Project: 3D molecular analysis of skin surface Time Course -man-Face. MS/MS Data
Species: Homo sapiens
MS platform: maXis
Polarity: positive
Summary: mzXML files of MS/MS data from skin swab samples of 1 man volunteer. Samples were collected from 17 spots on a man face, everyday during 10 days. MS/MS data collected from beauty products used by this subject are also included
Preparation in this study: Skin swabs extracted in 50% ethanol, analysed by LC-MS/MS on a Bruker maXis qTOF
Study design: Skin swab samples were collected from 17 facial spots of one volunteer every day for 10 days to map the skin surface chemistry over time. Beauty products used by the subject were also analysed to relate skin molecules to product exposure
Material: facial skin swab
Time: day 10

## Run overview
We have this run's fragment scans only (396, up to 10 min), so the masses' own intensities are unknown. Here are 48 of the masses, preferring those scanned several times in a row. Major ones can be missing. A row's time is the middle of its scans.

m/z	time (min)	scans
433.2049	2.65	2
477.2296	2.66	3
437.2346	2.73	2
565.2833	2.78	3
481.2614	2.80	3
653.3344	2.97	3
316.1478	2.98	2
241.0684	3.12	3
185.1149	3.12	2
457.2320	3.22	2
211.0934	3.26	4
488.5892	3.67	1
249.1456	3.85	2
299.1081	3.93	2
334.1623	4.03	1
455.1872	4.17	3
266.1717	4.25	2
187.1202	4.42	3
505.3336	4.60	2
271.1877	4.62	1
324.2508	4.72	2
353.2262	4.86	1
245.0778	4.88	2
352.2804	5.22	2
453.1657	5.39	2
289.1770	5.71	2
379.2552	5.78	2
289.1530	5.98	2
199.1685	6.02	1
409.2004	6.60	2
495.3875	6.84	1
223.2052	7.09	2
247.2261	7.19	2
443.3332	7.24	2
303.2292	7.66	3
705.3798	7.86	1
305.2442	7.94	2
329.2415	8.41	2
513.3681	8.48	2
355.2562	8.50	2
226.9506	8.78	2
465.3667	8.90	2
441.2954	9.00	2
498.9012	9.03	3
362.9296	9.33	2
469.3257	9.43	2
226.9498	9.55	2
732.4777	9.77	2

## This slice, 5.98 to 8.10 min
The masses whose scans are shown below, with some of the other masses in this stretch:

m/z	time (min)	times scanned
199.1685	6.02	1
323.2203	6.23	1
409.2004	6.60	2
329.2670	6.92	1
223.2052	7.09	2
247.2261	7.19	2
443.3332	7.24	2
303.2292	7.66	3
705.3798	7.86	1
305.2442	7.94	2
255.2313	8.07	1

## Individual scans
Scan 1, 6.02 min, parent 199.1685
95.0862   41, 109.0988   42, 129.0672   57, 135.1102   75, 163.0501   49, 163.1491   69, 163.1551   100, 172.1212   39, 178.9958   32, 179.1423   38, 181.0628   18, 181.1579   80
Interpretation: Ion formula C12H23O2+; adduct and structure open. A better scan would help confirm this. Some main peaks are unassigned, so the spectrum may be mixed.

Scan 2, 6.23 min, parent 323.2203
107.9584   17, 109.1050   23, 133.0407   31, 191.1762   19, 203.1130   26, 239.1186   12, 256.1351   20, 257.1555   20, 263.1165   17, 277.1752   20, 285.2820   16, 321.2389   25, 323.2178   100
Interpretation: Ion formula probably C17H32NaO4+. This ion alone may not settle the call.

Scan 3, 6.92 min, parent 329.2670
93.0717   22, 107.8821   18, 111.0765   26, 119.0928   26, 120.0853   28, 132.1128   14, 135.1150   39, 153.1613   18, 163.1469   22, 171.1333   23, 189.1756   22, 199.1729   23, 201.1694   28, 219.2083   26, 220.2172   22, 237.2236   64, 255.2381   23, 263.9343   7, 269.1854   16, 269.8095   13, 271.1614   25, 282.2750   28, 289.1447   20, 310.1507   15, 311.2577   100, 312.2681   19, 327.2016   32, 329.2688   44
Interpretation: Tentatively the lipid MG 16:1 (C19H36O4, [M+H]+). Some main peaks are unassigned, so the spectrum may be mixed.

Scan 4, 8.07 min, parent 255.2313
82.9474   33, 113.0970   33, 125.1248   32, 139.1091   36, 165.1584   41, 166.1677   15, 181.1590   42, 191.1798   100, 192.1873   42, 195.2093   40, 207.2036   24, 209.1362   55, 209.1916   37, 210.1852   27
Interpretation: Tentatively the lipid FA 14:1 ethyl ester (C16H30O2, [M+H]+). A better scan would help confirm this.
Peak formulas, by exact mass:
- 209.1916 C14H25O+ (C2H6O lost)
- 195.2093 C14H27+ (C2H4O2 lost)
- 191.1798 C14H23+
- 181.1590 C12H21O+ (C4H10O lost)
- 113.0970 C7H13O+ (C9H18O lost)

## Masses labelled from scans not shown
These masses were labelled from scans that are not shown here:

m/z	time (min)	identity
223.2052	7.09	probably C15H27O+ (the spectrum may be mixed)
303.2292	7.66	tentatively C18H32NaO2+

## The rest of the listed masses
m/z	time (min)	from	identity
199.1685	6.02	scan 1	probably C12H23O2+ (the spectrum may be mixed)
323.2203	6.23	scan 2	tentatively C17H32NaO4+
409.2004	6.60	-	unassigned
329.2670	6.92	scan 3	tentatively MG 16:1, C19H36O4 [M+H]+ (the spectrum may be mixed)
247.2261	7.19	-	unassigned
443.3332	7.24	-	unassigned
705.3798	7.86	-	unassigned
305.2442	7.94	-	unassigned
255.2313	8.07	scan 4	tentatively FA 14:1 ethyl ester, C16H30O2 [M+H]+